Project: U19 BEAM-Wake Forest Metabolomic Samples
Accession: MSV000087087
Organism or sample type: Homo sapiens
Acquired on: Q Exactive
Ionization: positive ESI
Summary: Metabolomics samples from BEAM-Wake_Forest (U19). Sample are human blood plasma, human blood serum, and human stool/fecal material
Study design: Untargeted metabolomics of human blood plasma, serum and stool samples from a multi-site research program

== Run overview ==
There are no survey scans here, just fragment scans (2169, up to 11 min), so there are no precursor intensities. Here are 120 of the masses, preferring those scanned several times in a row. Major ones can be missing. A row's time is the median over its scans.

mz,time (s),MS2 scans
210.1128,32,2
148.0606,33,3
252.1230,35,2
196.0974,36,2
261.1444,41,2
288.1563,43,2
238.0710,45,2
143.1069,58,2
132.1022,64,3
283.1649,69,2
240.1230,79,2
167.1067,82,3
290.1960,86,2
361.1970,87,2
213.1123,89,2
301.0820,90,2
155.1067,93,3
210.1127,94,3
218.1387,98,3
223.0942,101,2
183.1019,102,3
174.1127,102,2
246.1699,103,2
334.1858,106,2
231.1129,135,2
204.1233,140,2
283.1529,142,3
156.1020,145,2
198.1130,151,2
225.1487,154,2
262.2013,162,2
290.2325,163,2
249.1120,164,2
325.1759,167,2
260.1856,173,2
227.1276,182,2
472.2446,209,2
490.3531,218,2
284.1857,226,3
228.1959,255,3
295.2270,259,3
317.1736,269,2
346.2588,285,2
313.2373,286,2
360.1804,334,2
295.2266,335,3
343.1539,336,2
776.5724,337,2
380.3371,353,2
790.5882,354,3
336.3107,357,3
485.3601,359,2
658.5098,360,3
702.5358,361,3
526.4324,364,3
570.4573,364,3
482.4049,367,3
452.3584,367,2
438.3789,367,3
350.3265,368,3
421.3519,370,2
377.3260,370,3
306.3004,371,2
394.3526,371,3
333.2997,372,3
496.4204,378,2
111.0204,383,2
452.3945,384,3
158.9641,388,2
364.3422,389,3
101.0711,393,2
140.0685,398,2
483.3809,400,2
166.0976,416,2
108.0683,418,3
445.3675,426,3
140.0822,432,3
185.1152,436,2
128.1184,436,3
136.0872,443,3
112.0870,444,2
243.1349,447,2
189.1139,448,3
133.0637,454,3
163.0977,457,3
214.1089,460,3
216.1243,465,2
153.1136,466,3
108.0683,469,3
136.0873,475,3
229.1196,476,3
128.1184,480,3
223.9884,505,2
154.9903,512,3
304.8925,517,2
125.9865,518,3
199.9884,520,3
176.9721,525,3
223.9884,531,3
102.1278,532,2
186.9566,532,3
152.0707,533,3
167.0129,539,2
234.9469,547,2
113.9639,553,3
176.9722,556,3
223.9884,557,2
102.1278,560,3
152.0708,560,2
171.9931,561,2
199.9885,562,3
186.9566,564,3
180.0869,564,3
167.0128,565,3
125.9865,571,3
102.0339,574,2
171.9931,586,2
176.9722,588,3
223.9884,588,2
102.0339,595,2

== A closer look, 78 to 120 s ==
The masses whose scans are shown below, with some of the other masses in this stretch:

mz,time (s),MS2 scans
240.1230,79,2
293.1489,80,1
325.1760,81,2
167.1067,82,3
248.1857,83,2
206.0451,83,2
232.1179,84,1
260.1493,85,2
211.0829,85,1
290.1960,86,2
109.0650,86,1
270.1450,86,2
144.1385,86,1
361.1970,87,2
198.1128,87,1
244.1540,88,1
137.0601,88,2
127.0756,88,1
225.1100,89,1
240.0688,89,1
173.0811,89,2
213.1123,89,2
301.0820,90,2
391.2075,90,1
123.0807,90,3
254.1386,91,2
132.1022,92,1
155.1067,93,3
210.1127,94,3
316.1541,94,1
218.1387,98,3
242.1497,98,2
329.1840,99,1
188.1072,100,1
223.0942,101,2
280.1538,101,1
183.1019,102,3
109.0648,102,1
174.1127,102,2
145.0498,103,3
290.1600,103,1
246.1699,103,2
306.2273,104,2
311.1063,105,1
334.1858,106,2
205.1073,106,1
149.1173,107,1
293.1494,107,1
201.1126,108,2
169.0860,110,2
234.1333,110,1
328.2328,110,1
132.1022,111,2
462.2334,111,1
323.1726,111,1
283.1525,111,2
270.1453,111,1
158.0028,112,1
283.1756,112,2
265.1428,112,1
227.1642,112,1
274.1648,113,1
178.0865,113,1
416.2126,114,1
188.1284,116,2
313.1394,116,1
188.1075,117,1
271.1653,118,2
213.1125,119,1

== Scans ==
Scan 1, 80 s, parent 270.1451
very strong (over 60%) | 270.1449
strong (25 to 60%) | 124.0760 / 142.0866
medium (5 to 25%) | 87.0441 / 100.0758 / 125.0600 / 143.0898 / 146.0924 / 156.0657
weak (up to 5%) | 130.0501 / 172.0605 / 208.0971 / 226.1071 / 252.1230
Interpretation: Tentative composition C12H20N3O4+. Estimated probability 0.67.
Peak formulas, by exact mass: 87.0441 C4H7O2+; 100.0758 C5H10NO+; 124.0760 C7H10NO+; 125.0600 C7H9O2+; 130.0501 C5H8NO3+; 142.0866 C7H12NO2+; 146.0924 C5H12N3O2+; 156.0657 C7H10NO3+; 172.0605 C7H10NO4+ (C5H10N2 lost); 208.0971 C11H14NO3+ (CH6N2O lost); 226.1071 C11H16NO4+ (CH4N2 lost); 270.1449 C12H20N3O4+ (precursor)

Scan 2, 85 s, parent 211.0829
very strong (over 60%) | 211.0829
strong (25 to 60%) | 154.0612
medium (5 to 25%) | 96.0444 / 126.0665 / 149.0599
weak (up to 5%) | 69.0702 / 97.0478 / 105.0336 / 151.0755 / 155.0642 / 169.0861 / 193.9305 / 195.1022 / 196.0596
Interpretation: Likely formula C8H10N4O3 ([M+H]+, ion C8H11N4O3+). Estimated probability 0.98. Likely class: Imidazopyrimidines.
Ranked candidates for C8H10N4O3 [M+H]+: 1,3,7-trimethyluric acid, Cn1c(=O)c2c(nc(O)n2C)n(C)c1=O (41%); 1,7,9-trimethyl-3H-purine-2,6,8-trione, Cn1c(=O)[nH]c2c(c1=O)n(C)c(=O)n2C (12%); 1,3,9-trimethyluric acid, Cn1c(=O)c2[nH]c(=O)n(C)c2n(C)c1=O (10%); other (37%)
Peak formulas, by exact mass: 69.0702 C5H9+; 96.0444 C5H6NO+; 126.0665 C5H8N3O+ (C3H3NO2 lost); 154.0612 C6H8N3O2+ (C2H3NO lost); 196.0596 C7H8N4O3+•; 211.0829 C8H11N4O3+ (precursor)

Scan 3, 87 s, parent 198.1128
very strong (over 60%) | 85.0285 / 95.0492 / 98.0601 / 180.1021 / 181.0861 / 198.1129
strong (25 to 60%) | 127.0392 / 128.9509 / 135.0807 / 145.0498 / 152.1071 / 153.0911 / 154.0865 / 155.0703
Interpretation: The ion is best explained as C10H16NO3+.
Peak formulas, by exact mass: 85.0285 C4H5O2+; 95.0492 C6H7O+; 98.0601 C5H8NO+; 127.0392 C6H7O3+ (C4H9N lost); 135.0807 C9H11O+ (CH5NO2 lost); 152.1071 C9H14NO+ (CH2O2 lost); 153.0911 C9H13O2+ (CH3NO lost); 154.0865 C8H12NO2+ (C2H4O lost); 155.0703 C8H11O3+ (C2H5N lost); 180.1021 C10H14NO2+ (H2O lost); 181.0861 C10H13O3+ (NH3 lost); 198.1129 C10H16NO3+ (precursor)

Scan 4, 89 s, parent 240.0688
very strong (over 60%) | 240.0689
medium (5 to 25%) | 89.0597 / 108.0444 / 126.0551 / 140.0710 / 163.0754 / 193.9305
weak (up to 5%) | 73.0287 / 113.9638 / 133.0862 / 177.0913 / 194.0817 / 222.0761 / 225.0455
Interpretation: Tentative composition C11H14NO3S+. The call may need more than this one scan. Estimated probability 0.54.
Peak formulas, by exact mass: 73.0287 C3H5O2+; 108.0444 C6H6NO+; 113.9638 C3NO2S+; 126.0551 C6H8NO2+; 140.0710 C7H10NO2+ (C4H4OS lost); 163.0754 C10H11O2+ (CH3NOS lost); 177.0913 C11H13O2+ (HNOS lost); 194.0817 C10H12NO3+ (CH2S lost); 225.0455 C10H11NO3S+•; 240.0689 C11H14NO3S+ (precursor)

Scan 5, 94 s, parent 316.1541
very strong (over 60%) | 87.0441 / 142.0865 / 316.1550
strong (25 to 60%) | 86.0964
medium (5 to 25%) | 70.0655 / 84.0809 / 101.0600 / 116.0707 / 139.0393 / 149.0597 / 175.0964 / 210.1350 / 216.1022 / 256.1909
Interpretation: Tentative composition C18H22NO4+. A better scan would help confirm this. Estimated probability 0.89.
Peak formulas, by exact mass: 70.0655 C4H8N+; 84.0809 C5H10N+; 86.0964 C5H12N+; 87.0441 C4H7O2+; 101.0600 C5H9O2+; 116.0707 C5H10NO2+; 139.0393 C7H7O3+; 142.0865 C7H12NO2+; 149.0597 C9H9O2+; 175.0964 C8H15O4+; 216.1022 C13H14NO2+; 316.1550 C18H22NO4+ (precursor)

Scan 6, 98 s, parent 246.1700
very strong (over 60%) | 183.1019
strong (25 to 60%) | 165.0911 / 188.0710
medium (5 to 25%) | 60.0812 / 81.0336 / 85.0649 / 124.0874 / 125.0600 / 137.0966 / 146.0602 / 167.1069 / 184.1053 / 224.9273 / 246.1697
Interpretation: Ion formula C12H24NO4+; adduct and structure open. Estimated probability 0.98. Likely class: Carboxylic acids and derivatives. A better scan would help confirm this.
Peak formulas, by exact mass: 60.0812 C3H10N+; 81.0336 C5H5O+; 85.0649 C5H9O+; 125.0600 C7H9O2+; 137.0966 C9H13O+; 165.0911 C10H13O2+; 167.1069 C10H15O2+; 183.1019 C10H15O3+; 246.1697 C12H24NO4+ (precursor)

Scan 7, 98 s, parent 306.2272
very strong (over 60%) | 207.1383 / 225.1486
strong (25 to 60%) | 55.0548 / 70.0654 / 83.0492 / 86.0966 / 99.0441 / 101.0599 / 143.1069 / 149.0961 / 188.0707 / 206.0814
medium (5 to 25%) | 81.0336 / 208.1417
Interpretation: Tentative composition C15H32NO5+. A better scan would help confirm this. Estimated probability 0.76.
Peak formulas, by exact mass: 55.0548 C4H7+; 81.0336 C5H5O+; 83.0492 C5H7O+; 99.0441 C5H7O2+; 101.0599 C5H9O2+; 143.1069 C8H15O2+; 149.0961 C10H13O+; 207.1383 C13H19O2+; 225.1486 C13H21O3+

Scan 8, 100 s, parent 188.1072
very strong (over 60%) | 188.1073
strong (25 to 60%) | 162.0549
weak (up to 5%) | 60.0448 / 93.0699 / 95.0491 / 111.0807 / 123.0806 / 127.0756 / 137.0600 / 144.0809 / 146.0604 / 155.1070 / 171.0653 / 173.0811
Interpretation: Tentative composition C12H14NO+. The call may need more than this one scan.

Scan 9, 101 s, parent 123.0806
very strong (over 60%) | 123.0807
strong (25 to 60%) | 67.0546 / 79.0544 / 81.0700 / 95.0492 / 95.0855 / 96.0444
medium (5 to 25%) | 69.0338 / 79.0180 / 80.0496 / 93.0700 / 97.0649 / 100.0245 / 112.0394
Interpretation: Likely formula C8H10O ([M+H]+, ion C8H11O+). Estimated probability 0.81.
Peak formulas, by exact mass: 67.0546 C5H7+ (C3H4O lost); 69.0338 C4H5O+ (C4H6 lost); 79.0180 C5H3O+ (C3H8 lost); 79.0544 C6H7+ (C2H4O lost); 81.0700 C6H9+ (C2H2O lost); 93.0700 C7H9+ (CH2O lost); 95.0492 C6H7O+ (C2H4 lost); 95.0855 C7H11+ (CO lost); 97.0649 C6H9O+ (C2H2 lost); 123.0807 C8H11O+ (precursor)

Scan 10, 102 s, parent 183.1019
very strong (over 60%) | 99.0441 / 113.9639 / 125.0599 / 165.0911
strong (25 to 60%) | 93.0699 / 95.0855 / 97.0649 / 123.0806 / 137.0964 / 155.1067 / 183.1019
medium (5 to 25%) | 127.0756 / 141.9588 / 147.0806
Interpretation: Likely formula C10H14O3 ([M+H]+, ion C10H15O3+). Estimated probability 0.85.
Peak formulas, by exact mass: 93.0699 C7H9+ (C3H6O3 lost); 95.0855 C7H11+ (C3H4O3 lost); 97.0649 C6H9O+ (C4H6O2 lost); 99.0441 C5H7O2+ (C5H8O lost); 123.0806 C8H11O+ (C2H4O2 lost); 125.0599 C7H9O2+ (C3H6O lost); 127.0756 C7H11O2+ (C3H4O lost); 137.0964 C9H13O+ (CH2O2 lost); 147.0806 C10H11O+ (2 H2O lost); 155.1067 C9H15O2+ (CO lost); 165.0911 C10H13O2+ (H2O lost); 183.1019 C10H15O3+ (precursor)

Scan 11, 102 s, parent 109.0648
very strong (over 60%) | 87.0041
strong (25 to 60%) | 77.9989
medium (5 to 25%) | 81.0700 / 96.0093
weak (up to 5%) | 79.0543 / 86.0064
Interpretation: Tentative composition C7H9O+. May be an in-source fragment. Some main peaks are unassigned, so the spectrum may be mixed.

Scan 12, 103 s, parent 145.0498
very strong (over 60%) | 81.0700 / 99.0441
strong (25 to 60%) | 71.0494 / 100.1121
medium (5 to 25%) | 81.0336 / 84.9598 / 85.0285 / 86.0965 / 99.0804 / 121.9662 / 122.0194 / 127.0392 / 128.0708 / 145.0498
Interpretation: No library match. No confident formula. Neutral losses: H2O to 127.0392, CH2O2 to 99.0441, C2H4O2 to 85.0285, C2H2O3 to 71.0494. Fragments with one fitting formula: 127.0392 C6H7O3+, 99.0441 C5H7O2+, 85.0285 C4H5O2+, 81.0336 C5H5O+, 71.0494 C4H7O+.

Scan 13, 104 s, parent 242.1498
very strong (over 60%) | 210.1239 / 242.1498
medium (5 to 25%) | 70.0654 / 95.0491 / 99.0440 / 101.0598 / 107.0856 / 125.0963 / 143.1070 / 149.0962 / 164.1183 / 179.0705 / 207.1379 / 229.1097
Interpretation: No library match. Candidate ion formulas, none certain: C11H20N3O3+ 0.31. Neutral losses: CH4O to 210.1239. Fragments with one fitting formula: 164.1183 C9H14N3+, 149.0962 C10H13O+, 143.1070 C8H15O2+, 125.0963 C8H13O+, 107.0856 C8H11+, 101.0598 C5H9O2+, 99.0440 C5H7O2+, 95.0491 C6H7O+, 70.0654 C4H8N+. Often a marker: 70.0654 (proline immonium); isomers are possible.

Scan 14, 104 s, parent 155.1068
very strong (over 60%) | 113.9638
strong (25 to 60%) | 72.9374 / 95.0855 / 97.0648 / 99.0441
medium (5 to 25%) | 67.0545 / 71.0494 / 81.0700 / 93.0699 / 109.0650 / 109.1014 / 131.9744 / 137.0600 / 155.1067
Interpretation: Ion formula C9H15O2+; adduct and structure open. May be an in-source fragment. Estimated probability 1.00.
Peak formulas, by exact mass: 67.0545 C5H7+ (C4H8O2 lost); 71.0494 C4H7O+ (C5H8O lost); 81.0700 C6H9+ (C3H6O2 lost); 93.0699 C7H9+ (C2H6O2 lost); 95.0855 C7H11+ (C2H4O2 lost); 97.0648 C6H9O+ (C3H6O lost); 99.0441 C5H7O2+ (C4H8 lost); 109.0650 C7H9O+ (C2H6O lost); 109.1014 C8H13+ (CH2O2 lost); 155.1067 C9H15O2+ (precursor)

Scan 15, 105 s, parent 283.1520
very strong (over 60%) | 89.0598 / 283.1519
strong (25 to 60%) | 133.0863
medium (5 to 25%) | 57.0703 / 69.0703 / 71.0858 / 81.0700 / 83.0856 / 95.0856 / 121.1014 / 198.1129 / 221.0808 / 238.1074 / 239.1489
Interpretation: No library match. No confident formula. Fragments with one fitting formula: 133.0863 C6H13O3+, 121.1014 C9H13+, 95.0856 C7H11+, 89.0598 C4H9O2+, 83.0856 C6H11+, 81.0700 C6H9+, 71.0858 C5H11+, 69.0703 C5H9+, 57.0703 C4H9+. Often a marker: 133.0863 (polyethylene glycol unit), 89.0598 (polyethylene glycol unit); isomers are possible.

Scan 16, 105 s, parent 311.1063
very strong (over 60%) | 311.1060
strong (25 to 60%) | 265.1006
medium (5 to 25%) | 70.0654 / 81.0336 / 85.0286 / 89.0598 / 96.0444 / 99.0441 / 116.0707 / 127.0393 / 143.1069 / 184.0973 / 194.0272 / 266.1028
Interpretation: Tentative composition C14H19N2O4S+. Estimated probability 0.57.
Peak formulas, by exact mass: 70.0654 C4H8N+; 81.0336 C5H5O+; 85.0286 C4H5O2+; 96.0444 C5H6NO+; 99.0441 C5H7O2+; 116.0707 C5H10NO2+; 127.0393 C6H7O3+; 143.1069 C8H15O2+; 184.0973 C9H14NO3+; 194.0272 C9H8NO2S+; 265.1006 C13H17N2O2S+ (CH2O2 lost); 311.1060 C14H19N2O4S+ (precursor)

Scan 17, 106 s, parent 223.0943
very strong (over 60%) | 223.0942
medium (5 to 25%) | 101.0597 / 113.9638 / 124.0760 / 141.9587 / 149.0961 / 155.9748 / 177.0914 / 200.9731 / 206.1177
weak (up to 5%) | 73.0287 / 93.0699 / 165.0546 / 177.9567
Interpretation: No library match. No confident formula. Fragments with one fitting formula: 101.0597 C5H9O2+, 93.0699 C7H9+, 73.0287 C3H5O2+.

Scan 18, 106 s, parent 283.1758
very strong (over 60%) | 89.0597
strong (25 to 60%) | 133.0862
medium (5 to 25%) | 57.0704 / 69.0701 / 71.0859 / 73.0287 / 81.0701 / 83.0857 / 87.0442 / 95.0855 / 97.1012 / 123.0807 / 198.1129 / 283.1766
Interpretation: Tentatively Hexaethylene glycol, OCCOCCOCCOCCOCCOCCO (C12H26O7, [M+H]+). Estimated probability 0.58.
Ranked candidates for C12H26O7 [M+H]+: Hexaethylene glycol, OCCOCCOCCOCCOCCOCCO (58%); other (42%)
Peak formulas, by exact mass: 57.0704 C4H9+; 69.0701 C5H9+; 71.0859 C5H11+; 73.0287 C3H5O2+; 81.0701 C6H9+; 83.0857 C6H11+; 87.0442 C4H7O2+; 89.0597 C4H9O2+; 95.0855 C7H11+; 97.1012 C7H13+; 123.0807 C8H11O+; 133.0862 C6H13O3+; 283.1766 C12H27O7+ (precursor)

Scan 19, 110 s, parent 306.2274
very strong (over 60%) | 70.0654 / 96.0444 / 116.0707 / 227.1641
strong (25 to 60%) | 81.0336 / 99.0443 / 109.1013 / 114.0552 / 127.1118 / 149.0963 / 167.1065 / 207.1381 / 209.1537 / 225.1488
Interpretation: Ion formula C15H32NO5+; adduct and structure open. A better scan would help confirm this. Estimated probability 0.92.
Peak formulas, by exact mass: 81.0336 C5H5O+; 99.0443 C5H7O2+; 109.1013 C8H13+; 127.1118 C8H15O+; 149.0963 C10H13O+; 167.1065 C10H15O2+; 207.1381 C13H19O2+; 209.1537 C13H21O2+; 225.1488 C13H21O3+; 227.1641 C13H23O3+

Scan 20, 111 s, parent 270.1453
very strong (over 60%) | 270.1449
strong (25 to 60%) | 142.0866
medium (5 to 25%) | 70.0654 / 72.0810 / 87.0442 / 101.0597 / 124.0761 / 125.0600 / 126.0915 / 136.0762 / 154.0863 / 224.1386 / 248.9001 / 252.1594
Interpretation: Tentative composition C12H20N3O4+. Estimated probability 0.60.
Peak formulas, by exact mass: 70.0654 C4H8N+; 72.0810 C4H10N+; 87.0442 C4H7O2+; 101.0597 C5H9O2+; 124.0761 C7H10NO+; 125.0600 C7H9O2+; 126.0915 C7H12NO+; 136.0762 C8H10NO+; 142.0866 C7H12NO2+; 154.0863 C8H12NO2+; 270.1449 C12H20N3O4+ (precursor)

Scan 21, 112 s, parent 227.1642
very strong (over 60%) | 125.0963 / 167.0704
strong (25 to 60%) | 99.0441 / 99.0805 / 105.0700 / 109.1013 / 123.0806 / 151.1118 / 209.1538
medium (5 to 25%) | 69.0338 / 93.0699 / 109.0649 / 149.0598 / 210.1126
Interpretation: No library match. No confident formula. Neutral losses: H2O to 209.1538. Fragments with one fitting formula: 151.1118 C10H15O+, 125.0963 C8H13O+, 123.0806 C8H11O+, 109.1013 C8H13+, 109.0649 C7H9O+, 99.0805 C6H11O+, 99.0441 C5H7O2+, 93.0699 C7H9+, 69.0338 C4H5O+.

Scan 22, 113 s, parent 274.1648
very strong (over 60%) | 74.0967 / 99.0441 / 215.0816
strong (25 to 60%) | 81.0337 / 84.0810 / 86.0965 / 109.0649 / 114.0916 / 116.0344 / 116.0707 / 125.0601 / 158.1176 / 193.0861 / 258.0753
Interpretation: Tentative composition C13H24NO5+. Estimated probability 0.56.
Peak formulas, by exact mass: 74.0967 C4H12N+; 81.0337 C5H5O+; 84.0810 C5H10N+; 86.0965 C5H12N+; 99.0441 C5H7O2+; 109.0649 C7H9O+; 114.0916 C6H12NO+; 116.0344 C4H6NO3+; 116.0707 C5H10NO2+; 125.0601 C7H9O2+; 158.1176 C8H16NO2+; 193.0861 C11H13O3+

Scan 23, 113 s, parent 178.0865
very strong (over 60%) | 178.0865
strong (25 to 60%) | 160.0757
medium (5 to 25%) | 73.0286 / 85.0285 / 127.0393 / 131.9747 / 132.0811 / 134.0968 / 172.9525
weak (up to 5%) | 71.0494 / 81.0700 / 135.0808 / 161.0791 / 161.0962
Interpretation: Tentative composition C10H12NO2+. Estimated probability 0.81.
Peak formulas, by exact mass: 71.0494 C4H7O+; 73.0286 C3H5O2+; 81.0700 C6H9+ (C4H3NO2 lost); 85.0285 C4H5O2+ (C6H7N lost); 132.0811 C9H10N+ (CH2O2 lost); 134.0968 C9H12N+ (CO2 lost); 135.0808 C9H11O+ (HNCO lost); 160.0757 C10H10NO+ (H2O lost); 178.0865 C10H12NO2+ (precursor)

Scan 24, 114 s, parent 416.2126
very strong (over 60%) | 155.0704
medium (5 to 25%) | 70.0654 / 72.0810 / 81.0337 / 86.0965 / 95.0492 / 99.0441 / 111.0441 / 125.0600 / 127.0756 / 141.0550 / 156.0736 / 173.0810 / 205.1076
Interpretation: Likely formula C16H30O11 ([M+NH4]+, ion C16H34NO11+). Estimated probability 0.88. Likely class: Organooxygen compounds.
Peak formulas, by exact mass: 81.0337 C5H5O+; 95.0492 C6H7O+; 99.0441 C5H7O2+; 111.0441 C6H7O2+; 125.0600 C7H9O2+; 127.0756 C7H11O2+; 141.0550 C7H9O3+; 155.0704 C8H11O3+; 173.0810 C8H13O4+; 205.1076 C9H17O5+

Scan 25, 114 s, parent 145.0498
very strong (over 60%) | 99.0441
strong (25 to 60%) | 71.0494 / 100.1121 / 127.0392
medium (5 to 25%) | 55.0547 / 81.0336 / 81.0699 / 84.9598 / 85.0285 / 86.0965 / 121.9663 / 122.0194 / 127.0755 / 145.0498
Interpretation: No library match. No confident formula. Neutral losses: H2O to 127.0392, CH2O2 to 99.0441, C2H4O2 to 85.0285, C2H2O3 to 71.0494. Fragments with one fitting formula: 127.0392 C6H7O3+, 99.0441 C5H7O2+, 85.0285 C4H5O2+, 81.0336 C5H5O+, 71.0494 C4H7O+, 55.0547 C4H7+.

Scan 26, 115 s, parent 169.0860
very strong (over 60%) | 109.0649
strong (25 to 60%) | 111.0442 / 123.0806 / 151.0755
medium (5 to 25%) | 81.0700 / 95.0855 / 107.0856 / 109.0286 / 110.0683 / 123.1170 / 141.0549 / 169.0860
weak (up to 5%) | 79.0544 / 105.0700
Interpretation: Ion formula C9H13O3+; adduct and structure open. Estimated probability 1.00.
Ranked candidates for C9H12O3 [M+H]+: 3-methyl-2-(3-oxobutyl)-2H-furan-5-one, CC(=O)CCC1OC(=O)C=C1C (18%); Epoxyoxophorone, CC1(C)CC(=O)C2OC2(C)C1=O (4%); 2-(3-oxobutyl)cyclopentane-1,3-dione, CC(=O)CCC1C(=O)CCC1=O (3%); CC(=O)CCC1=C(C)COC1=O (in silico) (3%); other (72%)
Peak formulas, by exact mass: 79.0544 C6H7+ (C3H6O3 lost); 81.0700 C6H9+ (C3H4O3 lost); 95.0855 C7H11+ (C2H2O3 lost); 105.0700 C8H9+ (CH2O2 + H2O lost); 107.0856 C8H11+ (CH2O3 lost); 109.0286 C6H5O2+ (C3H8O lost); 109.0649 C7H9O+ (C2H4O2 lost); 111.0442 C6H7O2+ (C3H6O lost); 123.0806 C8H11O+ (CH2O2 lost); 141.0549 C7H9O3+ (C2H4 lost); 151.0755 C9H11O2+ (H2O lost); 169.0860 C9H13O3+ (precursor)

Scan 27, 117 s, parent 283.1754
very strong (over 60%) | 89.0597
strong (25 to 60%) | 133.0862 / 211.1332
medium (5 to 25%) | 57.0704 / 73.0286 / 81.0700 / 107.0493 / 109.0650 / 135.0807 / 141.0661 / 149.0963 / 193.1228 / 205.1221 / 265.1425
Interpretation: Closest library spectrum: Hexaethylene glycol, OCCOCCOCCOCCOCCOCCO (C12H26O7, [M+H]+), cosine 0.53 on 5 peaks; too weak to name it. Candidate ion formulas, none certain: C12H27O7+ 0.67. Top candidate: [M+H]+ of C12H26O7. If C12H27O7+: peaks explained: 211.1332 C12H19O3+, 193.1228 C12H17O2+, 149.0963 C10H13O+, 135.0807 C9H11O+, 133.0862 C6H13O3+, 109.0650 C7H9O+, 107.0493 C7H7O+, 89.0597 C4H9O2+, 81.0700 C6H9+, 73.0286 C3H5O2+, 57.0704 C4H9+.

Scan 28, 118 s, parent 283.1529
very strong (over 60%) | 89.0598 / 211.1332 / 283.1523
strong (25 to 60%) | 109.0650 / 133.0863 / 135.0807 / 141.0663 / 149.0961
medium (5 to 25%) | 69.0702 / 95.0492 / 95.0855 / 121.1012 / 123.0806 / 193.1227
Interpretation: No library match. No confident formula. Neutral losses: C6H10O5 to 121.1012. Fragments with one fitting formula: 149.0961 C10H13O+, 135.0807 C9H11O+, 133.0863 C6H13O3+, 123.0806 C8H11O+, 121.1012 C9H13+, 109.0650 C7H9O+, 95.0855 C7H11+, 95.0492 C6H7O+, 89.0598 C4H9O2+, 69.0702 C5H9+. Often a marker: 133.0863 (polyethylene glycol unit), 89.0598 (polyethylene glycol unit); isomers are possible.

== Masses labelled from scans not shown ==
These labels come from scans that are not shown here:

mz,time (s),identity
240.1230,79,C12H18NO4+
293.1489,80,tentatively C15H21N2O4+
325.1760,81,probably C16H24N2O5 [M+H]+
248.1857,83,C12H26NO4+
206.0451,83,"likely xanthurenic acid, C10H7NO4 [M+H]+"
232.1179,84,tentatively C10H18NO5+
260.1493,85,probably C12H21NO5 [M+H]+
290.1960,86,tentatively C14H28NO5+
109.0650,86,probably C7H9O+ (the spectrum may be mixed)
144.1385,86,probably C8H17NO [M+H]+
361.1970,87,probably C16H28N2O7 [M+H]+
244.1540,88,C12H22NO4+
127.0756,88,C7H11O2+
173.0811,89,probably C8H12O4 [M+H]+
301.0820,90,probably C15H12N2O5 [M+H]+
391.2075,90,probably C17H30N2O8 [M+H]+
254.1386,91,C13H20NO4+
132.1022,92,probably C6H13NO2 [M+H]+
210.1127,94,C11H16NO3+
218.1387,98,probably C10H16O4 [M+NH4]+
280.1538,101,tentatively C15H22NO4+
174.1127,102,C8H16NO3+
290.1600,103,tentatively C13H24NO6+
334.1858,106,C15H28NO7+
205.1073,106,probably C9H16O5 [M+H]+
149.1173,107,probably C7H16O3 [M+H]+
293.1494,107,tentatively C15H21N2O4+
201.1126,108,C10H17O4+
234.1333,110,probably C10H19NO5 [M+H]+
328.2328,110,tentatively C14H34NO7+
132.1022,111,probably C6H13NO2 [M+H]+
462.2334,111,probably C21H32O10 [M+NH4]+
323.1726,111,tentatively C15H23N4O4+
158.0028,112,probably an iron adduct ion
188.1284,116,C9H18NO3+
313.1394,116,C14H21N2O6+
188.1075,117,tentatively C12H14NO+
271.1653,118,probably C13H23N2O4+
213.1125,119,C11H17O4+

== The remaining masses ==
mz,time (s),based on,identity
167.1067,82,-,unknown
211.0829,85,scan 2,probably C8H10N4O3 [M+H]+
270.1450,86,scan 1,tentatively C12H20N3O4+
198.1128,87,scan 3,C10H16NO3+
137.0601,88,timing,probably [M+H-2H2O]+ of the molecule that gives 173.0811 (C8H12O4)
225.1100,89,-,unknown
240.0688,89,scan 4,tentatively C11H14NO3S+
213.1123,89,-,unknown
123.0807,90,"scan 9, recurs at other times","probably C8H10O [M+H]+ (perhaps background, or a peak's tail)"
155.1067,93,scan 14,C9H15O2+
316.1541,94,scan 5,tentatively C18H22NO4+
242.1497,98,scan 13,unknown
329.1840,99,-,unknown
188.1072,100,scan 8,tentatively C12H14NO+
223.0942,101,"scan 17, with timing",probably [M+Na]+ of the molecule that gives 218.1387 (C10H16O4)
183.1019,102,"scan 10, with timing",probably [M+H-H2O]+ of the molecule that gives 218.1387 (C10H16O4)
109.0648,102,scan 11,tentatively C7H9O+ (the spectrum may be mixed)
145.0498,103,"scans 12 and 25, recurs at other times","unknown (perhaps background, or a peak's tail)"
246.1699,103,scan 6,probably C12H24NO4+
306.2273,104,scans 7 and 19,tentatively C15H32NO5+
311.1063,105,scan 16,tentatively C14H19N2O4S+
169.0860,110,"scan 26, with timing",probably [M+H-2H2O]+ of the molecule that gives 205.1073 (C9H16O5)
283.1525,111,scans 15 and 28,unknown
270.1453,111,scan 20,tentatively C12H20N3O4+
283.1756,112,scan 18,"tentatively Hexaethylene glycol, C12H26O7 [M+H]+, usually a lab contaminant"
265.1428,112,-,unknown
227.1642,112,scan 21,unknown
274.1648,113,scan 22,tentatively C13H24NO5+
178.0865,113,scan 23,tentatively C10H12NO2+
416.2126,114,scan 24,probably C16H30O11 [M+NH4]+

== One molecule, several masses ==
- At 89 s, 2 masses probably come from one molecule, C8H12O4: 173.0811 [M+H]+ and 137.0601 [M+H-2H2O]+.
- At 98 s, 3 masses probably come from one molecule, C10H16O4: 218.1387 [M+NH4]+, 223.0942 [M+Na]+ and 183.1019 [M+H-H2O]+.
- At 106 s, 2 masses probably come from one molecule, C9H16O5: 205.1073 [M+H]+ and 169.0860 [M+H-2H2O]+.